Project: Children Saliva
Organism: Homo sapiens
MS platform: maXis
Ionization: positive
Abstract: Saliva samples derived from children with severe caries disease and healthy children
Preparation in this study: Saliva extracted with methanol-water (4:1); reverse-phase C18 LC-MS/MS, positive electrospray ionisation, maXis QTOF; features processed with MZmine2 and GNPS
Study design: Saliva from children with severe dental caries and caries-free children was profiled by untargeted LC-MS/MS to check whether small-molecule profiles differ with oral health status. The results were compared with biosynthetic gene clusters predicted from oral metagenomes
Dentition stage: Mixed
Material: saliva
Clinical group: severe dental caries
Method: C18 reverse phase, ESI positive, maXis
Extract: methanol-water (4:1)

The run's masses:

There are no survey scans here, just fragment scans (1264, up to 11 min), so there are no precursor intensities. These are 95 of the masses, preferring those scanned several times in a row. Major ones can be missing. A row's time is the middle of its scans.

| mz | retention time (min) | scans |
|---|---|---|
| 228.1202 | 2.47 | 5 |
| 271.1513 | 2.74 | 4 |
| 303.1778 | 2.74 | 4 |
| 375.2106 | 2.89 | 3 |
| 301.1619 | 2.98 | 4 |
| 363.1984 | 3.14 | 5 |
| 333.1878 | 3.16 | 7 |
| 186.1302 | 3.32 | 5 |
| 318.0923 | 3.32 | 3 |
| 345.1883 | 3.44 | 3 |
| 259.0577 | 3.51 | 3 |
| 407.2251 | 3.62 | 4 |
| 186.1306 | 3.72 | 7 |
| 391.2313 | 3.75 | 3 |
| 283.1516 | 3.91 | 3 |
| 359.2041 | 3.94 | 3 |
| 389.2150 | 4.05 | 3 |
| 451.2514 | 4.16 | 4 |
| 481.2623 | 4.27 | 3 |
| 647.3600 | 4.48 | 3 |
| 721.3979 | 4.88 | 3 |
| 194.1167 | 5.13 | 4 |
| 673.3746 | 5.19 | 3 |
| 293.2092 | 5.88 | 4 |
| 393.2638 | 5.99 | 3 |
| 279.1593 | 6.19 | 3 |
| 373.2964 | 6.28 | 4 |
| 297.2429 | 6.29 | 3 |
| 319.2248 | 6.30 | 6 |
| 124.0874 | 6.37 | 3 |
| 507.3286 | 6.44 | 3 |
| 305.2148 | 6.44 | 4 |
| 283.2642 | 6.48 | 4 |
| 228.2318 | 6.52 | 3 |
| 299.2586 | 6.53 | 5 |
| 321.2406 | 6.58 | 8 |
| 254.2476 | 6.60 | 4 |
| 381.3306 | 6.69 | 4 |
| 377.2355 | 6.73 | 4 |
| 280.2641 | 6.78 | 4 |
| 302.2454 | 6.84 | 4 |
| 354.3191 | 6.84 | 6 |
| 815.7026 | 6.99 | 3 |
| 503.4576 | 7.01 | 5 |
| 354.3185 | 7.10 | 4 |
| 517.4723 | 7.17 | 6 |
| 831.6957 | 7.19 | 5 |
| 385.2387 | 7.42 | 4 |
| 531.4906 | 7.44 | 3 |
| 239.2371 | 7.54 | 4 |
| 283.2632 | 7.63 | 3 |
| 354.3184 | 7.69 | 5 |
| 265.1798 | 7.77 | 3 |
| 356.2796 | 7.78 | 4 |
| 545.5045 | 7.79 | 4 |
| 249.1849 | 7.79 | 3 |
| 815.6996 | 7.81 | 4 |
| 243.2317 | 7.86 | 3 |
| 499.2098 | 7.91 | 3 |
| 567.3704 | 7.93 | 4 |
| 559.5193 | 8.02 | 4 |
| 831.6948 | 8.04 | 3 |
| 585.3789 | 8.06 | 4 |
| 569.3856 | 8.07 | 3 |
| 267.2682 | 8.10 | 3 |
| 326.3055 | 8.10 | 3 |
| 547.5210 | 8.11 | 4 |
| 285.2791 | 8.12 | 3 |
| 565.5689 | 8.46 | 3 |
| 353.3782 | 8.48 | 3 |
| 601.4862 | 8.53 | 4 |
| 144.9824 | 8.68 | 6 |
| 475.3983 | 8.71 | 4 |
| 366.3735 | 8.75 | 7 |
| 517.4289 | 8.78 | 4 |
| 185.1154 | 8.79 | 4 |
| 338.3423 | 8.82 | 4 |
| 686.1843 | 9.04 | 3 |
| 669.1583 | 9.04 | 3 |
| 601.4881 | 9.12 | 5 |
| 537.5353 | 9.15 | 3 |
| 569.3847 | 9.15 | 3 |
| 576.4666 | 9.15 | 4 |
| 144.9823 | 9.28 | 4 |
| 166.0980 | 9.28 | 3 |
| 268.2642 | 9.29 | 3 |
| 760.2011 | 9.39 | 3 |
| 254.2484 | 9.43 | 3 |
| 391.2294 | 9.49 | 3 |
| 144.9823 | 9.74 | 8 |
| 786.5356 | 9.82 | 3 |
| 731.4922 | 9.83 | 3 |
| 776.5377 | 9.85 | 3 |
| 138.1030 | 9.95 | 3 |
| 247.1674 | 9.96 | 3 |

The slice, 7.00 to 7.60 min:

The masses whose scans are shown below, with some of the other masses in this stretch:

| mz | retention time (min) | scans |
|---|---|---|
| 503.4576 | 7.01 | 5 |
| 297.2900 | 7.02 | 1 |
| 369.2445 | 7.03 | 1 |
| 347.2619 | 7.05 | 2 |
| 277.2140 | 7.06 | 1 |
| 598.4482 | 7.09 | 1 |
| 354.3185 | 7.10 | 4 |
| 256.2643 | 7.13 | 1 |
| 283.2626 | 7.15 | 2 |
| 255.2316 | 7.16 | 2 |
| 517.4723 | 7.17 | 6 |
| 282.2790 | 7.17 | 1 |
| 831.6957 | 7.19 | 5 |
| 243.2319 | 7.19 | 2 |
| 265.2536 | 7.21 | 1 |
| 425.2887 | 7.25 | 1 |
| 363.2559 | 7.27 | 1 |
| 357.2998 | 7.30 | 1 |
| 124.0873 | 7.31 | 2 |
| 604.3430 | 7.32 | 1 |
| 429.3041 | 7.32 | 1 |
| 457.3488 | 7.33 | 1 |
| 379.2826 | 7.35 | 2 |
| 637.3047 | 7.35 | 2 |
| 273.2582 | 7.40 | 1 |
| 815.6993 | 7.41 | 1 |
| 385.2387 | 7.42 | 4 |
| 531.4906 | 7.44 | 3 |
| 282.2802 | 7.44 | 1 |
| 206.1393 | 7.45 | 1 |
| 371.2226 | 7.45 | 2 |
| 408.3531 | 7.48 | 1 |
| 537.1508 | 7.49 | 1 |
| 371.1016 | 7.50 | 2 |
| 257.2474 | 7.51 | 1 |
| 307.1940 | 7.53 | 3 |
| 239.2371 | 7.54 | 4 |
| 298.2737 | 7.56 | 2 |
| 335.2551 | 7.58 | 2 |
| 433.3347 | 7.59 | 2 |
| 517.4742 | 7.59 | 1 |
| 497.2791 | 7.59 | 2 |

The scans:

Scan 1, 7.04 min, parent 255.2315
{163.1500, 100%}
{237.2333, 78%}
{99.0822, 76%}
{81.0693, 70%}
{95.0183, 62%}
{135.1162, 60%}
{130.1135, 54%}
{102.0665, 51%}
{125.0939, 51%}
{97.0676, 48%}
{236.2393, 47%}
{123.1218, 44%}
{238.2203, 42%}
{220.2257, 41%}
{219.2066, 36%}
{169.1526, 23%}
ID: The ion is C16H31O2+. A better scan would help confirm this. Some main peaks are unassigned, so the spectrum may be mixed.

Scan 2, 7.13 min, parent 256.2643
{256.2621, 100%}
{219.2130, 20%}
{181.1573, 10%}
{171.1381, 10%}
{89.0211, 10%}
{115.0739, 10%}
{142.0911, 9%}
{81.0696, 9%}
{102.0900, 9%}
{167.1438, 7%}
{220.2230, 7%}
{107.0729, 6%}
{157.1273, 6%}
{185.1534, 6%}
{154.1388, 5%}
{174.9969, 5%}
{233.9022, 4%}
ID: Ion formula probably C16H34NO+. A better scan would help confirm this.

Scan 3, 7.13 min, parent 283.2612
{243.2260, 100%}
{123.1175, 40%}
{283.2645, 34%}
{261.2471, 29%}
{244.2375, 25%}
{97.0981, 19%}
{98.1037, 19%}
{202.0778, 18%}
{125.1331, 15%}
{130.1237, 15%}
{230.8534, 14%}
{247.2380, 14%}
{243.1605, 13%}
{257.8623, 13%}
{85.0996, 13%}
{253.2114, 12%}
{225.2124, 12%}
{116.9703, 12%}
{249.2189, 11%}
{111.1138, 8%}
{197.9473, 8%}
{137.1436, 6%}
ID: Unknown.

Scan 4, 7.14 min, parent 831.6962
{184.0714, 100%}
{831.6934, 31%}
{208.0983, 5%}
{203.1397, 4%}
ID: Ion formula probably C47H96N2O7P+.

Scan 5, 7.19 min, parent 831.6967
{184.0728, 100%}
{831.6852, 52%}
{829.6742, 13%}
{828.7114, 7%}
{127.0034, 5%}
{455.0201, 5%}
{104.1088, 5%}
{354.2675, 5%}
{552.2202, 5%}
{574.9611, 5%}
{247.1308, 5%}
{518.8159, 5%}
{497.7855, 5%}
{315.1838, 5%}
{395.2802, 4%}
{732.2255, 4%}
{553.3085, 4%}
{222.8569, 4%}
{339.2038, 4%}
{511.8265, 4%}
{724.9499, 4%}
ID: Probably SM 42:1;O3, C47H95N2O7P, as [M+H]+.
Fragment ions:
  127.0034: C5H3O4+
  184.0728: C5H15NO4P+
  339.2038: C14H32N2O5P+
  831.6852: C47H96N2O7P+ precursor

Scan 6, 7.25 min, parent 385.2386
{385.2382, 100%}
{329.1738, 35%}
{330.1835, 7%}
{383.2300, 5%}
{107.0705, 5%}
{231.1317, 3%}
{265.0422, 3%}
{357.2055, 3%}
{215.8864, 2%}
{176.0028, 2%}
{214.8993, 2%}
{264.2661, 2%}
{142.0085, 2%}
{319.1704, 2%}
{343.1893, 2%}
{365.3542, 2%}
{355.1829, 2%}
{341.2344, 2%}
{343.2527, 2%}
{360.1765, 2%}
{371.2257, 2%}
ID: Ion formula probably C24H33O4+.
Possible structures for C24H32O4 [M+H]+ (probability):
  0.10 2,9-ditert-butyl-4,7-diethoxyoxepino[2,3-b][1]benzofuran, CCOC1=Cc2c(oc3c(C(C)(C)C)cc(OCC)cc23)OC(C(C)(C)C)=C1
  0.90 none of these
Fragment ions:
  107.0705: C4H11O3+
  319.1704: C22H23O2+
  329.1738: C20H25O4+ loss of C4H8
  330.1835: C20H26O4+•
  343.1893: C21H27O4+ loss of C3H6
  357.2055: C22H29O4+ loss of C2H4
  385.2382: C24H33O4+ precursor

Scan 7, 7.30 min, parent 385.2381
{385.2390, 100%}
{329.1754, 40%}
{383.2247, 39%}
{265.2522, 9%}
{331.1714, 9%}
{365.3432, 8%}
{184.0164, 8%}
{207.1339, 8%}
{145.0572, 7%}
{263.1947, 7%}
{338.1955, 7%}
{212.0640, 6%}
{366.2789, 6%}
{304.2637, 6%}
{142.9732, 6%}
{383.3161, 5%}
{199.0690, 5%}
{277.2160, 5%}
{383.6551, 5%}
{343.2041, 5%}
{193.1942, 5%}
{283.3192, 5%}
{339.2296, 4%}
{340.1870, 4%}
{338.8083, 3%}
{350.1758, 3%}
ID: Ion formula probably C24H33O4+.

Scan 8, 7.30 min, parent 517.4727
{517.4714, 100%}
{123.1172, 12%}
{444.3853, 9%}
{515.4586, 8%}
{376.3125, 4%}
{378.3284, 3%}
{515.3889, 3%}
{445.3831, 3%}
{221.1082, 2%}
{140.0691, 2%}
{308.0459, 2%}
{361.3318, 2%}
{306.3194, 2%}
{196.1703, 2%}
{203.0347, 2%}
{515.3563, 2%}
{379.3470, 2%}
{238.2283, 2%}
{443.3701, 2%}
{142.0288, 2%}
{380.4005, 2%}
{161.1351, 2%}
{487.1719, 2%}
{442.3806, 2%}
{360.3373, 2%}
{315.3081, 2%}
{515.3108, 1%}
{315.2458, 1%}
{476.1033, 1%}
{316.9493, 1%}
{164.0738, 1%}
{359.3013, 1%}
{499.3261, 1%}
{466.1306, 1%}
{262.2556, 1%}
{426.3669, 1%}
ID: Ranked ion formulas (unconfirmed): C33H61N2O2+ 0.26. Small ions: 123.1172 C9H15+.

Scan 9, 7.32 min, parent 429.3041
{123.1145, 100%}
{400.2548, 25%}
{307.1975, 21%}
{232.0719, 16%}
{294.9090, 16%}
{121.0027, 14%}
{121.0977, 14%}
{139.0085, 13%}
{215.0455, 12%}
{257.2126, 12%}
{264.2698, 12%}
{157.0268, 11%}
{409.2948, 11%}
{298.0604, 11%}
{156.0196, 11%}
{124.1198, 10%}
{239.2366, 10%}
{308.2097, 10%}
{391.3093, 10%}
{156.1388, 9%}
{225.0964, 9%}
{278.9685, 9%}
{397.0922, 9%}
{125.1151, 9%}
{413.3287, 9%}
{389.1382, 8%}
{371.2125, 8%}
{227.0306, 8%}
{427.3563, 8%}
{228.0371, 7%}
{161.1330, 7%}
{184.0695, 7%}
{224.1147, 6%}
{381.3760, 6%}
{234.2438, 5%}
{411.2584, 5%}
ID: Small ions: 161.1330 C12H17+, 156.1388 C9H18NO+.

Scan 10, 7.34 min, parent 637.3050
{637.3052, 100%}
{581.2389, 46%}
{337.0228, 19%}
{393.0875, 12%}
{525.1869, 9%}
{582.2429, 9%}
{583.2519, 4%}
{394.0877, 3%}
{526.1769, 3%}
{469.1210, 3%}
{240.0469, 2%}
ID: Ion formula probably C33H51O8P2+.
Possible structures for C33H50O8P2 [M+H]+ (probability):
  0.47 CC(C)(C)c1ccc(OP2(=O)OCC3(CO2)COP(=O)(Oc2ccc(C(C)(C)C)cc2C(C)(C)C)OC3)c(C(C)(C)C)c1
  0.53 none of these
Fragment ions:
  337.0228: C11H15O8P2+
  393.0875: C15H23O8P2+
  581.2389: C29H43O8P2+ loss of C4H8
  637.3052: C33H51O8P2+ precursor

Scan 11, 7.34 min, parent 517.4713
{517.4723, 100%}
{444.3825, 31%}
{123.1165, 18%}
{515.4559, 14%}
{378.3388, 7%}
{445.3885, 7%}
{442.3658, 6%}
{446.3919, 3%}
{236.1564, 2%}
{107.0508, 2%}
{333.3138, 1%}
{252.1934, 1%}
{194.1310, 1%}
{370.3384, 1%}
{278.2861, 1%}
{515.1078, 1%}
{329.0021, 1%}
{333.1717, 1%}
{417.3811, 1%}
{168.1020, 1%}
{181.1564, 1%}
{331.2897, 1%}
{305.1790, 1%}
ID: Ranked ion formulas (unconfirmed): C33H61N2O2+ 0.26. Small ions: 123.1165 C9H15+.

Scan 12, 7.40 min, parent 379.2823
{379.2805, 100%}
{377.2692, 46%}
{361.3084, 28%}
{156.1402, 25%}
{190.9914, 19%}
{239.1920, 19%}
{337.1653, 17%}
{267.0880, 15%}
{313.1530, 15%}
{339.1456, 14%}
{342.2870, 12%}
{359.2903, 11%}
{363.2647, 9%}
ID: Ion formula probably C21H40NaO4+. This ion alone may not settle the call.

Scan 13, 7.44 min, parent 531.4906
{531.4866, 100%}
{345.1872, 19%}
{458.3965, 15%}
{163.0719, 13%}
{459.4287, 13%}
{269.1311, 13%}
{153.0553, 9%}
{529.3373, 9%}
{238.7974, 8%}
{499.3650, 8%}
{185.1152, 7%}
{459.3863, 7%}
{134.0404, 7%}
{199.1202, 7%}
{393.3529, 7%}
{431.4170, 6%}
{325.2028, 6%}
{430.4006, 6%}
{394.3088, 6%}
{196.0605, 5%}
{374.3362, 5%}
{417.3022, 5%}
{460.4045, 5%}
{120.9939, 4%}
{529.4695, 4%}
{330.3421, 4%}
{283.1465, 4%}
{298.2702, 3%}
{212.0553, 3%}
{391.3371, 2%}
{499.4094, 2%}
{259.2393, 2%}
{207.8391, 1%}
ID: Ion formula probably C34H63N2O2+. A better scan would help confirm this.

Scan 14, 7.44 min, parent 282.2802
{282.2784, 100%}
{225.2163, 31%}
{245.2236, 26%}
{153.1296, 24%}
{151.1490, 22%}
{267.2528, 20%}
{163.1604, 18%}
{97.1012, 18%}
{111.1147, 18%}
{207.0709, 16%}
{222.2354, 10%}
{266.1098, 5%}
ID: The ion is C18H36NO+. A better scan would help confirm this.

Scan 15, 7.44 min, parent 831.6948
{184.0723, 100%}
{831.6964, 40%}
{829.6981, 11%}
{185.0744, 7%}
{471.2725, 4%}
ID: Ion formula probably C47H96N2O7P+.
Fragment ions:
  184.0723: C5H15NO4P+
  831.6964: C47H96N2O7P+ precursor

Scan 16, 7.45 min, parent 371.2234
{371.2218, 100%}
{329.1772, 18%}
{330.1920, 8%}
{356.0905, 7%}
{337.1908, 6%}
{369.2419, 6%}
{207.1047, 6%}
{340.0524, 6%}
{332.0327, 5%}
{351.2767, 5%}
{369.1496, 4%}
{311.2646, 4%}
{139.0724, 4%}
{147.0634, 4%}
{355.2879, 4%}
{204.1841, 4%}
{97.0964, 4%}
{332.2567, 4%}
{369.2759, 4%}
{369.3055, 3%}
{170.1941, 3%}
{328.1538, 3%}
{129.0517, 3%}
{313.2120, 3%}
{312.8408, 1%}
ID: Ion formula probably C23H31O4+. A better scan would help confirm this.

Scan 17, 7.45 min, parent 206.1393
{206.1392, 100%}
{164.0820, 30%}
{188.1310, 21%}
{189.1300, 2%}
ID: The ion is C9H20NO4+. A better scan would help confirm this.

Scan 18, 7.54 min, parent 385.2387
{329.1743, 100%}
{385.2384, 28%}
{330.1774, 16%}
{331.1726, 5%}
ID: Ion formula probably C24H33O4+. A better scan would help confirm this.
Fragment ions:
  329.1743: C20H25O4+ loss of C4H8
  385.2384: C24H33O4+ precursor

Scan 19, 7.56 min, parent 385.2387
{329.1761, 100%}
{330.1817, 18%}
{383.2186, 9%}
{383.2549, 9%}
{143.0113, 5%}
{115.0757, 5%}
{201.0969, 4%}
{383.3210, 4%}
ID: Ion formula probably C24H33O4+. A better scan would help confirm this.
Fragment ions:
  115.0757: C6H11O2+
  329.1761: C20H25O4+ loss of C4H8

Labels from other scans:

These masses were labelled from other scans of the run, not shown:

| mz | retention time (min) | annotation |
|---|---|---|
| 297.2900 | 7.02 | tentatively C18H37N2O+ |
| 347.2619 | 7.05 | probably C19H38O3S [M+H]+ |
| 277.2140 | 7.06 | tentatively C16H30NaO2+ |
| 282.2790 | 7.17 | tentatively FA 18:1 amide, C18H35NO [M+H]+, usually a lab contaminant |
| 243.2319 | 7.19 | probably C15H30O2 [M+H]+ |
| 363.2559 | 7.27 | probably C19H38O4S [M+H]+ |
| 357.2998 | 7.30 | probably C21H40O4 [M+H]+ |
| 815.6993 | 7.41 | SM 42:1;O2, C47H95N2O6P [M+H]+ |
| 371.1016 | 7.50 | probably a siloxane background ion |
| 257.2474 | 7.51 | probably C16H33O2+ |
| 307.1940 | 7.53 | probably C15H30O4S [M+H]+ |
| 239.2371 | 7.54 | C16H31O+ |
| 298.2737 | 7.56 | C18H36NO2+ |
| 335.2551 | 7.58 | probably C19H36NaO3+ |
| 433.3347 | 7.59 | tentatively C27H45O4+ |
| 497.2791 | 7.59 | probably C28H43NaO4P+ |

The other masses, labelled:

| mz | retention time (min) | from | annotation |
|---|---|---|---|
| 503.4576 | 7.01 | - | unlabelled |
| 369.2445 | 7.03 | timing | probably [M+Na]+ of the molecule that gives 347.2619 (C19H38O3S) |
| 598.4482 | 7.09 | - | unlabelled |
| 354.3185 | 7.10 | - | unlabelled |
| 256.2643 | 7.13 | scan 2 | tentatively C16H34NO+ |
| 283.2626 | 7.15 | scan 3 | unlabelled |
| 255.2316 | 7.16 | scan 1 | probably C16H31O2+ (the spectrum may be mixed) |
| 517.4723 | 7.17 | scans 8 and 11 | unlabelled |
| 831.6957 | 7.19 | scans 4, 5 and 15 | likely SM 42:1;O3, C47H95N2O7P [M+H]+ |
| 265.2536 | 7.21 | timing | probably [M+H-NH3]+ of the molecule that gives 282.2790 (tentatively FA 18:1 amide), usually a lab contaminant |
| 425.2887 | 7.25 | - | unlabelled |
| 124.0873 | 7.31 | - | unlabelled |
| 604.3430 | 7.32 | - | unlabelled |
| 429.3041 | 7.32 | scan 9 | unlabelled |
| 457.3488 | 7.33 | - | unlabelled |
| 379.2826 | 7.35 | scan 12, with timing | probably [M+Na]+ of the molecule that gives 357.2998 (C21H40O4) |
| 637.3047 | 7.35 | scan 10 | tentatively C33H51O8P2+ |
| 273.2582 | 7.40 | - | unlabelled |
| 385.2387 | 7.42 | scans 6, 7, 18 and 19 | tentatively C24H33O4+ |
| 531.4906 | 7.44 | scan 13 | tentatively C34H63N2O2+ |
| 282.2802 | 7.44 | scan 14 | probably C18H36NO+ |
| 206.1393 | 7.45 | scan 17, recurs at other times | probably C9H20NO4+ (perhaps background, or a peak's tail) |
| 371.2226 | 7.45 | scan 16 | tentatively C23H31O4+ |
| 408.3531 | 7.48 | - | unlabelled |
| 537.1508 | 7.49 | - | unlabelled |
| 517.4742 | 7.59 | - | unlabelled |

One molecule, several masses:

- At 7.05 min, 2 masses probably come from one molecule, C19H38O3S: 347.2619 [M+H]+ and 369.2445 [M+Na]+.
- At 7.17 min, 2 masses probably come from one molecule, tentatively FA 18:1 amide (C18H35NO), usually a lab contaminant: 282.2790 [M+H]+ and 265.2536 [M+H-NH3]+.
- At 7.30 min, 2 masses probably come from one molecule, C21H40O4: 357.2998 [M+H]+ and 379.2826 [M+Na]+.